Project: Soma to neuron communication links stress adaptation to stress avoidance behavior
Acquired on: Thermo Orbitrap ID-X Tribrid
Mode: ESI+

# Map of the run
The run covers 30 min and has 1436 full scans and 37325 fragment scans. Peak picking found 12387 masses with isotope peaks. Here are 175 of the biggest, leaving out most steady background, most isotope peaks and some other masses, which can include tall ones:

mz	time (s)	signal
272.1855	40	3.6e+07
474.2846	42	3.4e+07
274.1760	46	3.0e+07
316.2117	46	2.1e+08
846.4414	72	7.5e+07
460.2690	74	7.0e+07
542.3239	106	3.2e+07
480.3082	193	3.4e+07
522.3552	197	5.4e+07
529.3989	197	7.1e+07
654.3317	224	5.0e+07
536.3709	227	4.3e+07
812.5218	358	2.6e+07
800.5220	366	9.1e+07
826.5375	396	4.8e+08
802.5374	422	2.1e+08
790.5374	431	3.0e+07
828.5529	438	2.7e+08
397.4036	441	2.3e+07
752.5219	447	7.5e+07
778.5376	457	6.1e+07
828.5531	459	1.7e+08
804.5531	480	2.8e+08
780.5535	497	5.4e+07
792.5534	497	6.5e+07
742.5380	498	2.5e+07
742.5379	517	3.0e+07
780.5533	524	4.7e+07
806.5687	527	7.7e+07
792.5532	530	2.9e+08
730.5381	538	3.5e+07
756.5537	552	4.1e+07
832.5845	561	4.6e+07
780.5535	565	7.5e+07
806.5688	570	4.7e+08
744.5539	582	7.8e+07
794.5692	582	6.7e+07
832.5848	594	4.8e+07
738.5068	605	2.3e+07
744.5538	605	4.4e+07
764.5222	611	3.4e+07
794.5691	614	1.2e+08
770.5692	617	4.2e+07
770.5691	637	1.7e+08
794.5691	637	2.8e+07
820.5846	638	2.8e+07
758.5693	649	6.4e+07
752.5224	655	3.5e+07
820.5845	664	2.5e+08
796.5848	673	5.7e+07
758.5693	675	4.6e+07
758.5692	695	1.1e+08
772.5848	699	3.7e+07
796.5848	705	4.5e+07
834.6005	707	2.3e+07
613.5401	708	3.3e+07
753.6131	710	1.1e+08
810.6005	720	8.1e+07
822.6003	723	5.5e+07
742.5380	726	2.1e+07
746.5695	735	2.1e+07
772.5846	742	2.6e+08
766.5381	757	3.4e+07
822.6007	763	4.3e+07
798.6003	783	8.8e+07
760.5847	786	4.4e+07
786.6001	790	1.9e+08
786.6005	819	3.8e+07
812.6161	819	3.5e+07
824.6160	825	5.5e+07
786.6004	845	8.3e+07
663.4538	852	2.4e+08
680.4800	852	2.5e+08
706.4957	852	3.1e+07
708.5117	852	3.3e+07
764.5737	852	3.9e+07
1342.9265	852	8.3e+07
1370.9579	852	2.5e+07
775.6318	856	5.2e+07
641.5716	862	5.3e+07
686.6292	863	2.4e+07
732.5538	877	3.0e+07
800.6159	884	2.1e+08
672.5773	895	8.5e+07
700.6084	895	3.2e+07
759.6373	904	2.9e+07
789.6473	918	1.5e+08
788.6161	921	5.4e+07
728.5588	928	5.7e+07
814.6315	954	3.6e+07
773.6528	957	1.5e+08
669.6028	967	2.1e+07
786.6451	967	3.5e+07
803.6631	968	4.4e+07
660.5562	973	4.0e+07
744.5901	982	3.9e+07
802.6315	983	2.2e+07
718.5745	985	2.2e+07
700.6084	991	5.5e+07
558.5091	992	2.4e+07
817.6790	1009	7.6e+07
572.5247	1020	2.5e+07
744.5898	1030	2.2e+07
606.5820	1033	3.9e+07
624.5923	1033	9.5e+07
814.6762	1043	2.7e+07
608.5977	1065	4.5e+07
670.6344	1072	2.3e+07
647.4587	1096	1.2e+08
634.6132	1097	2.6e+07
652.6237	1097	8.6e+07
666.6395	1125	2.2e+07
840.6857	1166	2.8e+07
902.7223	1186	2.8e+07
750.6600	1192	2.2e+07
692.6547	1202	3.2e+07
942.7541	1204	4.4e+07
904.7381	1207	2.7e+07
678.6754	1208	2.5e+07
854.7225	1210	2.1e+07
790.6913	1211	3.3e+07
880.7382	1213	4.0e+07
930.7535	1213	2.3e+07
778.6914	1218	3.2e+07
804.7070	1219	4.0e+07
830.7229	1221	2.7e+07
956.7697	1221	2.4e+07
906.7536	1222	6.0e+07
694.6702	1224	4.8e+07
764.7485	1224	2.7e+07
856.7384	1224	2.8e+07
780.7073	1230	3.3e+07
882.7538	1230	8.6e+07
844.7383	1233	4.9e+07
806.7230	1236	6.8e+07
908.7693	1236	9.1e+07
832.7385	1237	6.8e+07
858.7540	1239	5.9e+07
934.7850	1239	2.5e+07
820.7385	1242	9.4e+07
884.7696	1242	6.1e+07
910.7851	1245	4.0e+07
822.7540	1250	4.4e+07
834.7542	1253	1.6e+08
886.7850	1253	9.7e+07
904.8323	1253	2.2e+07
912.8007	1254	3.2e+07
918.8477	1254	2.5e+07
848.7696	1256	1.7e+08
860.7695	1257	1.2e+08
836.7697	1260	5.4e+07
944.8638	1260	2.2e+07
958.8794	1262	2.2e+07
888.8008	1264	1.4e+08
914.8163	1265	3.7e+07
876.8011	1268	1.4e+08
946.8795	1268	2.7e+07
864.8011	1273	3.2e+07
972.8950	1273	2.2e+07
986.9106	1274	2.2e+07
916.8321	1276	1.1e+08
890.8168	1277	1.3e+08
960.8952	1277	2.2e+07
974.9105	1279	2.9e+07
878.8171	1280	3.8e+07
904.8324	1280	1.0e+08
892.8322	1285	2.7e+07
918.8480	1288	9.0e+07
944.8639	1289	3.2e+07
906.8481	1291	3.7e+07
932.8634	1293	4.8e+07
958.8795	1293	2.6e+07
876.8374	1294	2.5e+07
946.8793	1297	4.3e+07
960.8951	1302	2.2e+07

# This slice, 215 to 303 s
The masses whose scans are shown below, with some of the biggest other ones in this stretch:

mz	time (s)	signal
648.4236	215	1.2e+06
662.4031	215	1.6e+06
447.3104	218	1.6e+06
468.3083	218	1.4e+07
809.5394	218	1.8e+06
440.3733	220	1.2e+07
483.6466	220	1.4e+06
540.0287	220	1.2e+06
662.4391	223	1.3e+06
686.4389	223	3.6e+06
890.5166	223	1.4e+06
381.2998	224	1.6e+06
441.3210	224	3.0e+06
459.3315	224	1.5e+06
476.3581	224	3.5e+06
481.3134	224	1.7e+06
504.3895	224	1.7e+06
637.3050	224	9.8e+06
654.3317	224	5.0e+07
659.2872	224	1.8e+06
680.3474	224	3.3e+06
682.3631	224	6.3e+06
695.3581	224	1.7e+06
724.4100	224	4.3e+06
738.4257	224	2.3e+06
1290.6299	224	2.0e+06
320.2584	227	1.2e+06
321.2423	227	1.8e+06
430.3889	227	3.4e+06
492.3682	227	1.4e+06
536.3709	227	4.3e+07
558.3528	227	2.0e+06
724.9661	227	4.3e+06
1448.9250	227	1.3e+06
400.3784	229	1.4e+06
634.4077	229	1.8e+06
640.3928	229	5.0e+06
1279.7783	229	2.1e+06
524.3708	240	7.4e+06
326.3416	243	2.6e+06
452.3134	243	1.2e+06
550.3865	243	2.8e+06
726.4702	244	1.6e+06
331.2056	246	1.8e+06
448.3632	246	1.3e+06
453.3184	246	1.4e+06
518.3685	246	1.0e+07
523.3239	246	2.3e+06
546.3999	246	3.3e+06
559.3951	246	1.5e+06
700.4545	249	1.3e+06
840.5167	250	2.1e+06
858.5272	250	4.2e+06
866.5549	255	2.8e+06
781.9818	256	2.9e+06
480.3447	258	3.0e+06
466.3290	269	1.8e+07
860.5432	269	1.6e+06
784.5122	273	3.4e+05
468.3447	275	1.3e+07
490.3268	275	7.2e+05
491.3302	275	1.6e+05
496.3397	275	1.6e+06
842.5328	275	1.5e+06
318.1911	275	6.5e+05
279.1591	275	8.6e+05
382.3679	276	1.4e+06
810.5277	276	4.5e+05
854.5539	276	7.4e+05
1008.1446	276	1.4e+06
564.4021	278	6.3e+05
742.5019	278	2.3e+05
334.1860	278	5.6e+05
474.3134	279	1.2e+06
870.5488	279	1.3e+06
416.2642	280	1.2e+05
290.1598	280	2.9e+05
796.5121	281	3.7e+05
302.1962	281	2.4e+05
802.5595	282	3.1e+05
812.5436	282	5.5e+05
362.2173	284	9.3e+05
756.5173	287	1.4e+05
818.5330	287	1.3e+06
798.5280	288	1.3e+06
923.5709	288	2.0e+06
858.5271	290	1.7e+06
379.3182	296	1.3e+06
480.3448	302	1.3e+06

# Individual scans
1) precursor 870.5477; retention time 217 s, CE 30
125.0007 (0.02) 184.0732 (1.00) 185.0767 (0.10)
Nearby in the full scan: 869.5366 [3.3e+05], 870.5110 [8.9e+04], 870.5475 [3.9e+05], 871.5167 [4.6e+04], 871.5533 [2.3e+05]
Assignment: Best ion formula, uncertain: C46H81NO12P+. Estimated probability 0.82.
Peak assignments:
- 184.0732 C5H15NO4P+
Possible structures for C46H81NO12P [M+H]+ (probability):
- CCCCCC(O)C=CC1C(=O)CC(O)C1CCCCCCC(=O)OCC(COP(=O)(O)OCC[N+](C)(C)C)OC(=O)CCCCCCCCc1oc(CCC)c(C)c1C (0.06)
- CCCCCC(O)C=CC1C(=O)CC(O)C1CCCCCCC(=O)OC(COC(=O)CCCCCCCCc1oc(CCC)c(C)c1C)COP(=O)(O)OCC[N+](C)(C)C (0.06)
- something else (0.88)

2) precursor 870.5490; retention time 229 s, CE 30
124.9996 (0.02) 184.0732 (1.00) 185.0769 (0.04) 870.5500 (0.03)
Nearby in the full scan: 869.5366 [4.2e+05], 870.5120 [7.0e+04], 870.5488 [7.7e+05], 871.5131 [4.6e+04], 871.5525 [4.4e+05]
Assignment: Best ion formula, uncertain: C46H81NO12P+. Estimated probability 0.76.
Peak assignments:
- 870.5500 C46H81NO12P+ (precursor)
- 184.0732 C5H15NO4P+
Possible structures (probability):
- CCCCCC(O)C=CC1C(=O)CC(O)C1CCCCCCC(=O)OC(COC(=O)CCCCCCCCc1oc(CCC)c(C)c1C)COP(=O)(O)OCC[N+](C)(C)C as [M+H]+ (0.15)
- CCCCCC(O)C=CC1C(=O)CC(O)C1CCCCCCC(=O)OCC(COP(=O)(O)OCC[N+](C)(C)C)OC(=O)CCCCCCCCc1oc(CCC)c(C)c1C as [M+H]+ (0.08)
- CCC=CCC(C=CC1C2CC(OO2)C1CC=CCCCC(=O)OC(COC(=O)CCCCCCCC=CCCCCCCCC)COP(=O)([O-])OCC[N+](C)(C)C)OO as [M+H]+ (0.03)
- something else (0.74)

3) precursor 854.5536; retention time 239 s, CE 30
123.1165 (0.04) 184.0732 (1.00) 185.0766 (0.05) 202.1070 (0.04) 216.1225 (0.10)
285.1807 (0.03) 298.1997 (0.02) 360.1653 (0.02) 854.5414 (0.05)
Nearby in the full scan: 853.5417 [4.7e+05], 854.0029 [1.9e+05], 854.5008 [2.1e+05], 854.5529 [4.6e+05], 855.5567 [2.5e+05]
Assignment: Best ion formula, uncertain: C46H81NO11P+. Estimated probability 0.72. The spectrum may be mixed.
Peak assignments:
- 216.1225 C10H18NO4+
- 184.0732 C5H15NO4P+
- 123.1165 C9H15+

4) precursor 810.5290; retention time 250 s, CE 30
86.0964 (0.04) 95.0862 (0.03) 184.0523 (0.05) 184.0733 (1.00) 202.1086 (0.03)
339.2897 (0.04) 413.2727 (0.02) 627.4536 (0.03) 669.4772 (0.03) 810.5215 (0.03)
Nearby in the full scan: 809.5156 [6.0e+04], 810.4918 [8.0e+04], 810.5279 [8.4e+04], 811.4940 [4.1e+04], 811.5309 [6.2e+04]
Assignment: Ion C44H77NO10P+, likely [M+H]+ of C44H76NO10P; structure open. Estimated probability 0.87. Likely class: Glycerophospholipids.
Peak assignments:
- 810.5215 C44H77NO10P+ (precursor)
- 339.2897 C21H39O3+
- 184.0733 C5H15NO4P+
Possible structures (probability):
- CCCCCCCCCCCCCCCC(=O)OCC(COP(=O)([O-])OCC[N+](C)(C)C)OC(=O)CCCC=CCC1C=CC(=O)C1=CC1OC1CCCCC as [M+H]+ (0.04)
- CCCCCC=CC=CC(=O)CCCCCCCC(=O)OC(COC(=O)CCCCCCCCc1oc(CCC)c(C)c1C)COP(=O)(O)OCC[N+](C)(C)C as [M+H]+ (0.03)
- CCC=CCC(O)C=CC=CCCCCCCCC(=O)OC(COC(=O)CCCCCCCCc1oc(CCC)c(C)c1C)COP(=O)(O)OCC[N+](C)(C)C as [M+H]+ (0.03)
- CCC=CCC(O)C=CC=CCCCCCCCC(=O)OCC(COP(=O)(O)OCC[N+](C)(C)C)OC(=O)CCCCCCCCc1oc(CCC)c(C)c1C as [M+H]+ (0.03)
- something else (0.87)

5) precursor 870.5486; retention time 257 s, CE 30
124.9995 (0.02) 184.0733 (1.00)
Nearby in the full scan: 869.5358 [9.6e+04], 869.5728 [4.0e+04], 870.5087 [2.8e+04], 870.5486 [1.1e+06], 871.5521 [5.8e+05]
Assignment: Best ion formula, uncertain: C46H81NO12P+. Estimated probability 0.82.
Peak assignments:
- 184.0733 C5H15NO4P+
Possible structures for C46H81NO12P [M+H]+ (probability):
- CCCCCC(O)C=CC1C(=O)CC(O)C1CCCCCCC(=O)OCC(COP(=O)(O)OCC[N+](C)(C)C)OC(=O)CCCCCCCCc1oc(CCC)c(C)c1C (0.06)
- CCCCCC(O)C=CC1C(=O)CC(O)C1CCCCCCC(=O)OC(COC(=O)CCCCCCCCc1oc(CCC)c(C)c1C)COP(=O)(O)OCC[N+](C)(C)C (0.06)
- something else (0.88)

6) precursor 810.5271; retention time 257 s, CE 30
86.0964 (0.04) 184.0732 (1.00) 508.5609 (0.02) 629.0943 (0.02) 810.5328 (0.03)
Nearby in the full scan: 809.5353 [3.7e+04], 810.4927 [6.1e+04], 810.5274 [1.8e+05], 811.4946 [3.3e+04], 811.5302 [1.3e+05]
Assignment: Ion formula C44H77NO10P+; adduct and structure open. Estimated probability 1.00. Likely class: Glycerophospholipids.
Peak assignments:
- 810.5328 C44H77NO10P+ (precursor)
- 184.0732 C5H15NO4P+
- 86.0964 C5H12N+
Possible structures (probability):
- CCCCCCCCCCCCCCCC(=O)OCC(COP(=O)([O-])OCC[N+](C)(C)C)OC(=O)CCCC=CCC1C=CC(=O)C1=CC1OC1CCCCC as [M+H]+ (0.10)
- CCCCCC(=O)C=CC=CCCCCCCCC(=O)OCC(COP(=O)(O)OCC[N+](C)(C)C)OC(=O)CCCCCCCCc1oc(CCC)c(C)c1C as [M+H]+ (0.09)
- CCC=CCC(O)C=CC=CCCCCCCCC(=O)OC(COC(=O)CCCCCCCCc1oc(CCC)c(C)c1C)COP(=O)(O)OCC[N+](C)(C)C as [M+H]+ (0.07)
- CCC=CCC=CC=CC(O)CCCCCCCC(=O)OC(COC(=O)CCCCCCCCc1oc(CCC)c(C)c1C)COP(=O)(O)OCC[N+](C)(C)C as [M+H]+ (0.07)
- CCCCCC=CC=CC(=O)CCCCCCCC(=O)OCC(COP(=O)(O)OCC[N+](C)(C)C)OC(=O)CCCCCCCCc1oc(CCC)c(C)c1C as [M+H]+ (0.07)
- something else (0.60)

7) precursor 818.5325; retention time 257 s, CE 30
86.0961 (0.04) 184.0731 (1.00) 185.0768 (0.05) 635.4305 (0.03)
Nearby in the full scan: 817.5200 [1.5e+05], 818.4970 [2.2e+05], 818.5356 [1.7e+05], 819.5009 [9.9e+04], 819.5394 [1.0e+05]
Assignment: Lipid PC 38:8;O (C46H76NO9P, [M+H]+); chains and positions are not fixed. Estimated probability 0.94.
Peak assignments:
- 184.0731 C5H15NO4P+

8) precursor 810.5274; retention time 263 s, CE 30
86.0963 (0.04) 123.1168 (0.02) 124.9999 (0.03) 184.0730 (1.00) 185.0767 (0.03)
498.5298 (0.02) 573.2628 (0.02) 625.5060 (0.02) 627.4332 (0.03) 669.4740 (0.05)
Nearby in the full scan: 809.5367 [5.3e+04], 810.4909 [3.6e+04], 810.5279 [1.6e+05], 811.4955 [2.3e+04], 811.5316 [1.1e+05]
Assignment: Ion formula C44H77NO10P+; adduct and structure open. Estimated probability 1.00. Likely class: Glycerophospholipids.
Peak assignments:
- 184.0730 C5H15NO4P+
Possible structures (probability):
- CCCCCCCCCCCCCCCC(=O)OCC(COP(=O)([O-])OCC[N+](C)(C)C)OC(=O)CCCC=CCC1C=CC(=O)C1=CC1OC1CCCCC as [M+H]+ (0.10)
- CCCCCC(=O)C=CC=CCCCCCCCC(=O)OCC(COP(=O)(O)OCC[N+](C)(C)C)OC(=O)CCCCCCCCc1oc(CCC)c(C)c1C as [M+H]+ (0.09)
- CCC=CCC(O)C=CC=CCCCCCCCC(=O)OC(COC(=O)CCCCCCCCc1oc(CCC)c(C)c1C)COP(=O)(O)OCC[N+](C)(C)C as [M+H]+ (0.07)
- CCC=CCC=CC=CC(O)CCCCCCCC(=O)OC(COC(=O)CCCCCCCCc1oc(CCC)c(C)c1C)COP(=O)(O)OCC[N+](C)(C)C as [M+H]+ (0.07)
- CCCCCC=CC=CC(=O)CCCCCCCC(=O)OCC(COP(=O)(O)OCC[N+](C)(C)C)OC(=O)CCCCCCCCc1oc(CCC)c(C)c1C as [M+H]+ (0.07)
- something else (0.60)

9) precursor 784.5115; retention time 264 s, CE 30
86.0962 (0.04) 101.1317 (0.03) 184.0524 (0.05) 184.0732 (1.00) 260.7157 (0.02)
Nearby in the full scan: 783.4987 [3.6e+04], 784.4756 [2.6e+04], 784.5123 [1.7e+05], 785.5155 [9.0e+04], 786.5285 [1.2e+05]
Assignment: Ion formula C42H75NO10P+; adduct and structure open. Estimated probability 0.92.
Peak assignments:
- 184.0732 C5H15NO4P+

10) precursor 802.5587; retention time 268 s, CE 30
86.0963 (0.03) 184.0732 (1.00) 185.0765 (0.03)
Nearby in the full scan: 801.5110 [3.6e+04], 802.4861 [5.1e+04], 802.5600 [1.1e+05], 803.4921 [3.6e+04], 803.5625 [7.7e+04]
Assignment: Best ion formula, uncertain: C43H81NO10P+. The spectrum may be mixed.
Peak assignments:
- 184.0732 C5H15NO4P+

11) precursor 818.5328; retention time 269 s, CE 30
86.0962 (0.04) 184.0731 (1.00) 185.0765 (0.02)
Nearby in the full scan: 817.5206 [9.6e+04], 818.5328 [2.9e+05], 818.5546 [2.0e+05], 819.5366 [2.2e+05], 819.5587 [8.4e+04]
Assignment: Lipid PC 38:8;O (C46H76NO9P, [M+H]+); chains and positions are not fixed. Estimated probability 0.94.
Peak assignments:
- 184.0731 C5H15NO4P+

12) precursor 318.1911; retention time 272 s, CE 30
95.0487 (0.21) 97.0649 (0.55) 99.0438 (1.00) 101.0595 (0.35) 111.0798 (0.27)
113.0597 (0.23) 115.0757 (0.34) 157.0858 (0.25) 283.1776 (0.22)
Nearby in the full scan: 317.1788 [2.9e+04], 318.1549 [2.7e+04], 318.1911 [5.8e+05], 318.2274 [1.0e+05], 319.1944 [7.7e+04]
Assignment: Best ion formula, uncertain: C15H28NO6+. Estimated probability 0.87.
Peak assignments:
- 283.1776 C15H25NO4+•
- 157.0858 C8H13O3+
- 115.0757 C6H11O2+
- 113.0597 C6H9O2+
- 111.0798 C7H11O+
- 101.0595 C5H9O2+
- 99.0438 C5H7O2+
- 97.0649 C6H9O+
- 95.0487 C6H7O+

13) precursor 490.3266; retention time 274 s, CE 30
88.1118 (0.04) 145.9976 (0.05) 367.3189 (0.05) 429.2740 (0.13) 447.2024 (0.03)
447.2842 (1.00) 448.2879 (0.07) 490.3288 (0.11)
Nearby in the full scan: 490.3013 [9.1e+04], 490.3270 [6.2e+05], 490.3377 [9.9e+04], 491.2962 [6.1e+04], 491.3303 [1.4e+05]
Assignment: Probably LPE O-18:0, C23H50NO6P, as [M+Na]+. Estimated probability 0.82.
Peak assignments:
- 490.3288 C23H50NNaO6P+ (precursor)
- 447.2842 C21H45NaO6P+ (C2H5N lost)
- 429.2740 C21H43NaO5P+ (C2H7NO lost)
- 145.9976 C2H6NNaO3P+

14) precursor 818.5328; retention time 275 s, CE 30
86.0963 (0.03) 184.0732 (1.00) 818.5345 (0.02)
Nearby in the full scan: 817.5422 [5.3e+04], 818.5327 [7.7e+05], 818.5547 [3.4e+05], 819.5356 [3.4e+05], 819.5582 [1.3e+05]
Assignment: Lipid PC 38:8;O (C46H76NO9P, [M+H]+); chains and positions are not fixed. Estimated probability 0.94.
Peak assignments:
- 818.5345 C46H77NO9P+ (precursor)
- 184.0732 C5H15NO4P+

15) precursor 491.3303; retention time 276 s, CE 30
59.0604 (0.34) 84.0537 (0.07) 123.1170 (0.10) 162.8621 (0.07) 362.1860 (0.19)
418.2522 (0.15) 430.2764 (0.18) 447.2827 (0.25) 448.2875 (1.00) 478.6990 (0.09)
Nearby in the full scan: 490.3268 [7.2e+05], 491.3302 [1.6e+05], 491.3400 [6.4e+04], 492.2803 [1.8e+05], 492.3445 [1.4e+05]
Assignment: Ion formula C23H50NNaO6P+; adduct and structure open. The selected precursor is its M+1 isotope peak. The spectrum may be mixed.

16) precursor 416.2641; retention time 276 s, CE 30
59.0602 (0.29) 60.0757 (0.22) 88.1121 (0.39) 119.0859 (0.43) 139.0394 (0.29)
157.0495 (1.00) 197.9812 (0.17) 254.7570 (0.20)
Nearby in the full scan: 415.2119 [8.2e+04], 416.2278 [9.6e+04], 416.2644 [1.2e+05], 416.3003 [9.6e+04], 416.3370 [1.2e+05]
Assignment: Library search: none. No formula scored well. Low-mass fragments fit 157.0495 C7H9O4+, 88.1121 C5H14N+, 59.0602 C2H7N2+. The spectrum may be mixed.

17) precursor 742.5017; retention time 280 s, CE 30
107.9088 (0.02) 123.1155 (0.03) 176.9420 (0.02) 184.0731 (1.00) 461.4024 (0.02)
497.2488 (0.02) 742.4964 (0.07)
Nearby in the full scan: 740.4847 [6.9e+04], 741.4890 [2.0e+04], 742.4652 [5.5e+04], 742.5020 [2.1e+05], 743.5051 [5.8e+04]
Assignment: Probably PC 32:4;O, C40H72NO9P, as [M+H]+. Estimated probability 0.75.
Peak assignments:
- 742.4964 C40H73NO9P+ (precursor)
- 184.0731 C5H15NO4P+

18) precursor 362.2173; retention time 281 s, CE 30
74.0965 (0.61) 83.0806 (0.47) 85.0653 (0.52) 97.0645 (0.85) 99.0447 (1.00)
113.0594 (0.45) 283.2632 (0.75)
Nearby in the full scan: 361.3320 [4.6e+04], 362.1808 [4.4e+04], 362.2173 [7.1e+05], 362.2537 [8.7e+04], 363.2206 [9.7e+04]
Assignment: Ion formula C17H32NO7+; adduct and structure open. This scan alone may not settle the call. Estimated probability 0.92.
Peak assignments:
- 113.0594 C6H9O2+
- 99.0447 C5H7O2+
- 97.0645 C6H9O+
- 85.0653 C5H9O+

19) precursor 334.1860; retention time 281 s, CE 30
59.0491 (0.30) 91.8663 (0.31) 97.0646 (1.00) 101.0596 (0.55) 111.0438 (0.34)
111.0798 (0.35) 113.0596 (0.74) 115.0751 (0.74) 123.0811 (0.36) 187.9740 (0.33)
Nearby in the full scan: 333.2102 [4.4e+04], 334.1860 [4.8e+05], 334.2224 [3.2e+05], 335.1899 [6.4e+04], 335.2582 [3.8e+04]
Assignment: Ion C15H28NO7+, likely [M+NH4]+ of C15H24O7; structure open. Estimated probability 0.76.
Peak assignments:
- 123.0811 C8H11O+
- 115.0751 C6H11O2+
- 113.0596 C6H9O2+
- 111.0798 C7H11O+
- 111.0438 C6H7O2+
- 101.0596 C5H9O2+
- 97.0646 C6H9O+
- 59.0491 C3H7O+

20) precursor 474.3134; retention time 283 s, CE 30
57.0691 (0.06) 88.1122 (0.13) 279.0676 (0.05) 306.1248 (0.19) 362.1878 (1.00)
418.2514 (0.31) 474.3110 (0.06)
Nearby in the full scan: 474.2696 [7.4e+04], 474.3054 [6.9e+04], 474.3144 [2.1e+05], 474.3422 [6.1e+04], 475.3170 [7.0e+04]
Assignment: Best ion formula, uncertain: C28H45NO3P+. Estimated probability 0.71. Likely class: Benzene and substituted derivatives. This scan alone may not settle the call.
Peak assignments:
- 474.3110 C28H45NO3P+ (precursor)
- 362.1878 C20H29NO3P+
- 306.1248 C16H21NO3P+
- 88.1122 C5H14N+
- 57.0691 C4H9+
Possible structures for C28H44NO3P [M+H]+ (probability):
- CC(C)(C)c1ccc(OP(N)(=O)Oc2ccc(C(C)(C)C)cc2C(C)(C)C)c(C(C)(C)C)c1 (in silico) (0.11)
- something else (0.89)

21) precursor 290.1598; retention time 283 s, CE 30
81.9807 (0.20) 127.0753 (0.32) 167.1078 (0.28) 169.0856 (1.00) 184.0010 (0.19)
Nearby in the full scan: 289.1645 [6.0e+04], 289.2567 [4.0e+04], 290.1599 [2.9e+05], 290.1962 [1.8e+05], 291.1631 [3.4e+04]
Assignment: Best ion formula, uncertain: C13H24NO6+. Estimated probability 0.53.
Peak assignments:
- 169.0856 C9H13O3+
- 127.0753 C7H11O2+
Possible structures for C13H23NO6 [M+H]+ (probability):
- diethyl 2-[(2S)-4-methyl-1-nitropentan-2-yl]propanedioate, CCOC(=O)C(C(=O)OCC)C(CC(C)C)C[N+](=O)[O-] (0.26)
- something else (0.74)

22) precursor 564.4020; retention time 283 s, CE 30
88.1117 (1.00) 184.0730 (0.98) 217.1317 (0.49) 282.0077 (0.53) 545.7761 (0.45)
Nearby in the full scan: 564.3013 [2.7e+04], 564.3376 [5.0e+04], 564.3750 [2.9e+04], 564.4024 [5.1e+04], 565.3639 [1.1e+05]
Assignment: Probably PC O-21:1, C29H58NO7P, as [M+H]+. Estimated probability 0.71. The spectrum may be mixed.
Peak assignments:
- 184.0730 C5H15NO4P+
- 88.1117 C5H14N+

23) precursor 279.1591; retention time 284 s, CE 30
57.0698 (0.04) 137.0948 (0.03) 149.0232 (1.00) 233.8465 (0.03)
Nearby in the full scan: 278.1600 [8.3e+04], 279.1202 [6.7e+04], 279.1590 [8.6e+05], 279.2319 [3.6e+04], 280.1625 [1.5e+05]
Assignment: Ion C16H23O4+, likely [M+H]+ of C16H22O4; structure open. Estimated probability 0.75. Likely class: Benzene and substituted derivatives.
Peak assignments:
- 149.0232 C8H5O3+
Possible structures for C16H22O4 [M+H]+ (probability):
- Dibutyl phthalate, CCCCOC(=O)c1ccccc1C(=O)OCCCC (0.32)
- Diisobutyl phthalate, CC(C)COC(=O)c1ccccc1C(=O)OCC(C)C (0.06)
- Octyl hydrogen phthalate, CCCCCCCCOC(=O)c1ccccc1C(=O)O (0.03)
- something else (0.59)

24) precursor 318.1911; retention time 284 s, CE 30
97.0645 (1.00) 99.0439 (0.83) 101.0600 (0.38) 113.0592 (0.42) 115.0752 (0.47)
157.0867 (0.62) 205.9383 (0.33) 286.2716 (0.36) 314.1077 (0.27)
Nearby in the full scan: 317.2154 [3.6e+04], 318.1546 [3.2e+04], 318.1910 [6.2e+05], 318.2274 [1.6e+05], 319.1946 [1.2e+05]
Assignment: Ion C15H28NO6+, likely [M+NH4]+ of C15H24O6; structure open. Estimated probability 0.89.
Peak assignments:
- 115.0752 C6H11O2+
- 113.0592 C6H9O2+
- 101.0600 C5H9O2+
- 99.0439 C5H7O2+
- 97.0645 C6H9O+

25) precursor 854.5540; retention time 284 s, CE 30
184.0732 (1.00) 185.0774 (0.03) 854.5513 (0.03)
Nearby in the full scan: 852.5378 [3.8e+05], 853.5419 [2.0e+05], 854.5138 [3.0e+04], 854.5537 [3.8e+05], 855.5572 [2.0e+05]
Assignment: Best ion formula, uncertain: C46H81NO11P+. Estimated probability 0.72.
Peak assignments:
- 854.5513 C46H81NO11P+ (precursor)
- 184.0732 C5H15NO4P+

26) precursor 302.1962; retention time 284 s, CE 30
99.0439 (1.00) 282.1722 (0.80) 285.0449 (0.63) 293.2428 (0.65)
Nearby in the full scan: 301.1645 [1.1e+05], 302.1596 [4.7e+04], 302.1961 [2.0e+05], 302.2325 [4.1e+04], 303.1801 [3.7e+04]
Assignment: Best ion formula, uncertain: C15H28NO5+.

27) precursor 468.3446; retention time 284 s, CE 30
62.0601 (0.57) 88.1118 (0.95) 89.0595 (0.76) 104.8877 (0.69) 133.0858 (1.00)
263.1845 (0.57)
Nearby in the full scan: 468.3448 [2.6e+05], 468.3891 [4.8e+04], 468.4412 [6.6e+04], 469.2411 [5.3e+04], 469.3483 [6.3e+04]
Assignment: Comes out with scan 13, and the two masses fit one molecule, C23H50NO6P, as [M+Na]+ there and [M+H]+ here. So this ion is probably C23H51NO6P+.
Peak assignments:
- 88.1118 C5H14N+
- 62.0601 C2H8NO+

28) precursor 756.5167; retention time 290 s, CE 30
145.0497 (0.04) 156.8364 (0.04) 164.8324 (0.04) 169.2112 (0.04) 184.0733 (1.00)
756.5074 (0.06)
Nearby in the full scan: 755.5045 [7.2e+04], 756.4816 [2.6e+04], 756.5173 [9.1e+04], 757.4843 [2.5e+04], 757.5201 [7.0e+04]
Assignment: Probably PS 35:2, C41H76NO10P, as [M+H-H2O]+. Estimated probability 0.72.
Peak assignments:
- 756.5074 C41H75NO9P+ (precursor)
- 184.0733 C5H15NO4P+
- 145.0497 C6H9O4+

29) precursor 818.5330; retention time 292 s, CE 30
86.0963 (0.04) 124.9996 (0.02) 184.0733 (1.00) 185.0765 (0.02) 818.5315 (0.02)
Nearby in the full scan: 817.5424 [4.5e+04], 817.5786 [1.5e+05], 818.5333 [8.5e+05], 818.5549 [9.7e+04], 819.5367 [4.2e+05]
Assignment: Lipid PC 38:8;O (C46H76NO9P, [M+H]+); chains and positions are not fixed. Estimated probability 0.94.
Peak assignments:
- 818.5315 C46H77NO9P+ (precursor)
- 184.0733 C5H15NO4P+
- 86.0963 C5H12N+

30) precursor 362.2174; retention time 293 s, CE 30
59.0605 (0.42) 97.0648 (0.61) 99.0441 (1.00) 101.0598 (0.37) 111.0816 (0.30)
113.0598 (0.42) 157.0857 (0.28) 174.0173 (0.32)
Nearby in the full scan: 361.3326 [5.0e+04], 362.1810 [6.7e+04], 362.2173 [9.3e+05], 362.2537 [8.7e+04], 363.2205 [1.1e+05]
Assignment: Ion formula C17H32NO7+; adduct and structure open. Estimated probability 0.97.
Peak assignments:
- 157.0857 C8H13O3+
- 113.0598 C6H9O2+
- 101.0598 C5H9O2+
- 99.0441 C5H7O2+
- 97.0648 C6H9O+
Possible structures for C17H28O7 [M+NH4]+ (probability):
- [6-oxo-6-(2-prop-2-enoyloxyethoxy)hexyl] 6-hydroxyhexanoate, C=CC(=O)OCCOC(=O)CCCCCOC(=O)CCCCCO (0.11)
- C=CC(=O)OCCCOC(C1COC(C)(C)O1)C1COC(C)(C)O1 (0.04)
- something else (0.85)

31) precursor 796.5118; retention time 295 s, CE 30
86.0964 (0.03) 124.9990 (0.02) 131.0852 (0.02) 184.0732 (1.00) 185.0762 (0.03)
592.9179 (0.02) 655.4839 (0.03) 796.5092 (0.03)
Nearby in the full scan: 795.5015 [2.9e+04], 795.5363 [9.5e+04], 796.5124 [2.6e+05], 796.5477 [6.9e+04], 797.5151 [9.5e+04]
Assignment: Ion formula C43H75NO10P+; adduct and structure open. Estimated probability 0.98.
Peak assignments:
- 796.5092 C43H75NO10P+ (precursor)
- 184.0732 C5H15NO4P+
Possible structures for C43H75NO10P [M]+ (probability):
- CCCc1cc(C)c(CCCCCCCCC(=O)OCC(COP(=O)(O)OCC[N+](C)(C)C)OC(=O)CCCCCCCCc2oc(CCC)c(C)c2C)o1 (in silico) (0.06)
- CCCc1cc(C)c(CCCCCCCCC(=O)OC(COC(=O)CCCCCCCCc2oc(CCC)c(C)c2C)COP(=O)(O)OCC[N+](C)(C)C)o1 (in silico) (0.05)
- something else (0.89)

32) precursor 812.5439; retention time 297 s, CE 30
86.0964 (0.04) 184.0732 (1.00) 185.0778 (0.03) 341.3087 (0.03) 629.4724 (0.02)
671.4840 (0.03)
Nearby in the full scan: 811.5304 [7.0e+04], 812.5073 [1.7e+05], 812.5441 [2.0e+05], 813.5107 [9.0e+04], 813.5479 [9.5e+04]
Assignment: Ion formula C44H79NO10P+; adduct and structure open. Estimated probability 0.97.
Peak assignments:
- 184.0732 C5H15NO4P+

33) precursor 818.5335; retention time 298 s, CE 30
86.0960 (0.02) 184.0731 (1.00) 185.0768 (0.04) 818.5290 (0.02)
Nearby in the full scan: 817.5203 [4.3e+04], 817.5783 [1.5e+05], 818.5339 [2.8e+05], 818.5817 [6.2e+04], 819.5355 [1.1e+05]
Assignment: Lipid PC 38:8;O (C46H76NO9P, [M+H]+); chains and positions are not fixed. Estimated probability 0.94.
Peak assignments:
- 818.5290 C46H77NO9P+ (precursor)
- 184.0731 C5H15NO4P+

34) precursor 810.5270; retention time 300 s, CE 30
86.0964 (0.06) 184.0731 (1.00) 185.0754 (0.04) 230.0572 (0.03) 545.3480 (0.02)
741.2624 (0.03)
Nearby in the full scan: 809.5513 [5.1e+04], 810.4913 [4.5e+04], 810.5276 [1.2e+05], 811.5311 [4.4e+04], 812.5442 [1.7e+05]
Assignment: Ion formula C42H78NNaO10P+; adduct and structure open. Estimated probability 0.91. Likely class: Glycerophospholipids. This ion alone may not settle the call.
Peak assignments:
- 86.0964 C5H12N+

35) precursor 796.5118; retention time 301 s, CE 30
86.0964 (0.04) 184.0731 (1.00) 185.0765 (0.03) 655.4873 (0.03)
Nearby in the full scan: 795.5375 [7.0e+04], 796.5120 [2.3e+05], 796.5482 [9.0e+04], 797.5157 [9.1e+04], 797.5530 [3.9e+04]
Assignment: Ion formula C43H75NO10P+; adduct and structure open. Estimated probability 0.98. Likely class: Glycerophospholipids.
Peak assignments:
- 184.0731 C5H15NO4P+
Possible structures for C43H75NO10P [M]+ (probability):
- CCCc1cc(C)c(CCCCCCCCC(=O)OCC(COP(=O)(O)OCC[N+](C)(C)C)OC(=O)CCCCCCCCc2oc(CCC)c(C)c2C)o1 (in silico) (0.06)
- CCCc1cc(C)c(CCCCCCCCC(=O)OC(COC(=O)CCCCCCCCc2oc(CCC)c(C)c2C)COP(=O)(O)OCC[N+](C)(C)C)o1 (in silico) (0.05)
- something else (0.89)

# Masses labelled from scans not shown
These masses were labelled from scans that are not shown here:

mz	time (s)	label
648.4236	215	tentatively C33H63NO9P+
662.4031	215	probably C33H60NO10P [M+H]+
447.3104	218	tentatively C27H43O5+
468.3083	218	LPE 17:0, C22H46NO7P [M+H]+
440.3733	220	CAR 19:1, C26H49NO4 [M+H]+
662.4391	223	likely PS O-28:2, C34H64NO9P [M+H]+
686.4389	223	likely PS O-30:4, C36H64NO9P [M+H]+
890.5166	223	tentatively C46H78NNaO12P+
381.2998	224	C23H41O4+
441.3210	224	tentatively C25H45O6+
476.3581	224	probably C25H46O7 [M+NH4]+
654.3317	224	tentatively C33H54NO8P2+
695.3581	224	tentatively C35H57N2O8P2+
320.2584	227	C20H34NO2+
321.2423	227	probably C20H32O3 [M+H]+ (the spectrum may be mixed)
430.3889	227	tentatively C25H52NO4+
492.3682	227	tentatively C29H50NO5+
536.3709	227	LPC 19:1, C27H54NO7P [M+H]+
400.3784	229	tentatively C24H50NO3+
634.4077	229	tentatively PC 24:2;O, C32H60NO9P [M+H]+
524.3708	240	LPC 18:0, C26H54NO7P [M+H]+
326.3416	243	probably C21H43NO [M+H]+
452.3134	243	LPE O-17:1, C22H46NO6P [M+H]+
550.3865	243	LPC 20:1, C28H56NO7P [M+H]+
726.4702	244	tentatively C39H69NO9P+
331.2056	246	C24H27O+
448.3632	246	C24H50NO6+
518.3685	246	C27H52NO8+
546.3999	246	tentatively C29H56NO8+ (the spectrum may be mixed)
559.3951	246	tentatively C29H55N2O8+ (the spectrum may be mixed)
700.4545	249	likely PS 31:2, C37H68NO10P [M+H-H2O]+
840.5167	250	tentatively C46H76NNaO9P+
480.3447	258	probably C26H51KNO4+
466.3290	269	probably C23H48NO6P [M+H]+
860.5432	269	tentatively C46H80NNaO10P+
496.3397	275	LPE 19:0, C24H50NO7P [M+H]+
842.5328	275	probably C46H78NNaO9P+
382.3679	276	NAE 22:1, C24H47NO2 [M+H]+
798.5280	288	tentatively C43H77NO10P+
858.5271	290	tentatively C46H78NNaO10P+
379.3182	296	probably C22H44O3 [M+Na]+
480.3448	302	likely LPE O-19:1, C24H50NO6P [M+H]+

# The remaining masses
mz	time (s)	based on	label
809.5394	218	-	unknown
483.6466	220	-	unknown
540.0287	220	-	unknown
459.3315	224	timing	probably [M+H]+ of the molecule that gives 476.3581 (C25H46O7)
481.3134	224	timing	probably [M+Na]+ of the molecule that gives 476.3581 (C25H46O7)
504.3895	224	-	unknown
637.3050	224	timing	probably [M+H]+ of the molecule that gives 654.3317 (tentatively C33H50O8P2)
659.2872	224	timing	probably [M+Na]+ of the molecule that gives 654.3317 (tentatively C33H50O8P2)
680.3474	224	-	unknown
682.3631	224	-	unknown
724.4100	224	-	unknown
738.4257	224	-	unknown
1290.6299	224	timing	probably [2M+NH4]+ of the molecule that gives 654.3317 (tentatively C33H50O8P2)
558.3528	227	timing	probably [M+Na]+ of the molecule that gives 536.3709 (LPC 19:1)
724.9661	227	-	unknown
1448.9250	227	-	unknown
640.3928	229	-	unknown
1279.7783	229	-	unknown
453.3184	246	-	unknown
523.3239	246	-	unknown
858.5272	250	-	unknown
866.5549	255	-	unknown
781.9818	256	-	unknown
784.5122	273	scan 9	C42H75NO10P+
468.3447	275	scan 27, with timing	probably [M+H]+ of the molecule that gives 490.3268 (likely LPE O-18:0)
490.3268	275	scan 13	likely LPE O-18:0, C23H50NO6P [M+Na]+
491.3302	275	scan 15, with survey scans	probably an isotope peak of 490.3268
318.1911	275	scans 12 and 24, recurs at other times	probably C15H24O6 [M+NH4]+ (perhaps background, or a peak's tail)
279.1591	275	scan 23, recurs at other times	probably C16H22O4 [M+H]+ (perhaps background, or a peak's tail)
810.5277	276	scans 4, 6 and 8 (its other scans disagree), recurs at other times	probably C44H76NO10P [M+H]+ (perhaps background, or a peak's tail)
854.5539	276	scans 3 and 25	tentatively C46H81NO11P+ (the spectrum may be mixed)
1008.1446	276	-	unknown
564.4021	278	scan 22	likely PC O-21:1, C29H58NO7P [M+H]+ (the spectrum may be mixed)
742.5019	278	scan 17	likely PC 32:4;O, C40H72NO9P [M+H]+
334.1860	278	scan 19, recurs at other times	probably C15H24O7 [M+NH4]+ (perhaps background, or a peak's tail)
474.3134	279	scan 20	tentatively C28H45NO3P+
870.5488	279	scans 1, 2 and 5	tentatively C46H81NO12P+
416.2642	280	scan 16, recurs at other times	unknown (perhaps background, or a peak's tail)
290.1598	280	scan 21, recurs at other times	tentatively C13H24NO6+ (perhaps background, or a peak's tail)
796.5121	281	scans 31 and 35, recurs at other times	C43H75NO10P+ (perhaps background, or a peak's tail)
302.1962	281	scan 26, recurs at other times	tentatively C15H28NO5+ (perhaps background, or a peak's tail)
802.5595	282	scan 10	tentatively C43H81NO10P+ (the spectrum may be mixed)
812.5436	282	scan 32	C44H79NO10P+
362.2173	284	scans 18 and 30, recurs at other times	probably C17H32NO7+ (perhaps background, or a peak's tail)
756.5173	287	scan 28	likely PS 35:2, C41H76NO10P [M+H-H2O]+
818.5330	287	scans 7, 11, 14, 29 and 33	PC 38:8;O, C46H76NO9P [M+H]+
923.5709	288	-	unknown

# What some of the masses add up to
- At 224 s, 3 masses probably come from one molecule, C25H46O7: 476.3581 [M+NH4]+, 459.3315 [M+H]+ and 481.3134 [M+Na]+.
- At 224 s, 4 masses probably come from one molecule, C33H50O8P2: 654.3317 [M+NH4]+, 637.3050 [M+H]+, 659.2872 [M+Na]+ and 1290.6299 [2M+NH4]+.
- At 227 s, 2 masses probably come from one molecule, LPC 19:1 (C27H54NO7P): 536.3709 [M+H]+ and 558.3528 [M+Na]+.
- At 275 s, 2 masses probably come from one molecule, likely LPE O-18:0 (C23H50NO6P): 490.3268 [M+Na]+ and 468.3447 [M+H]+.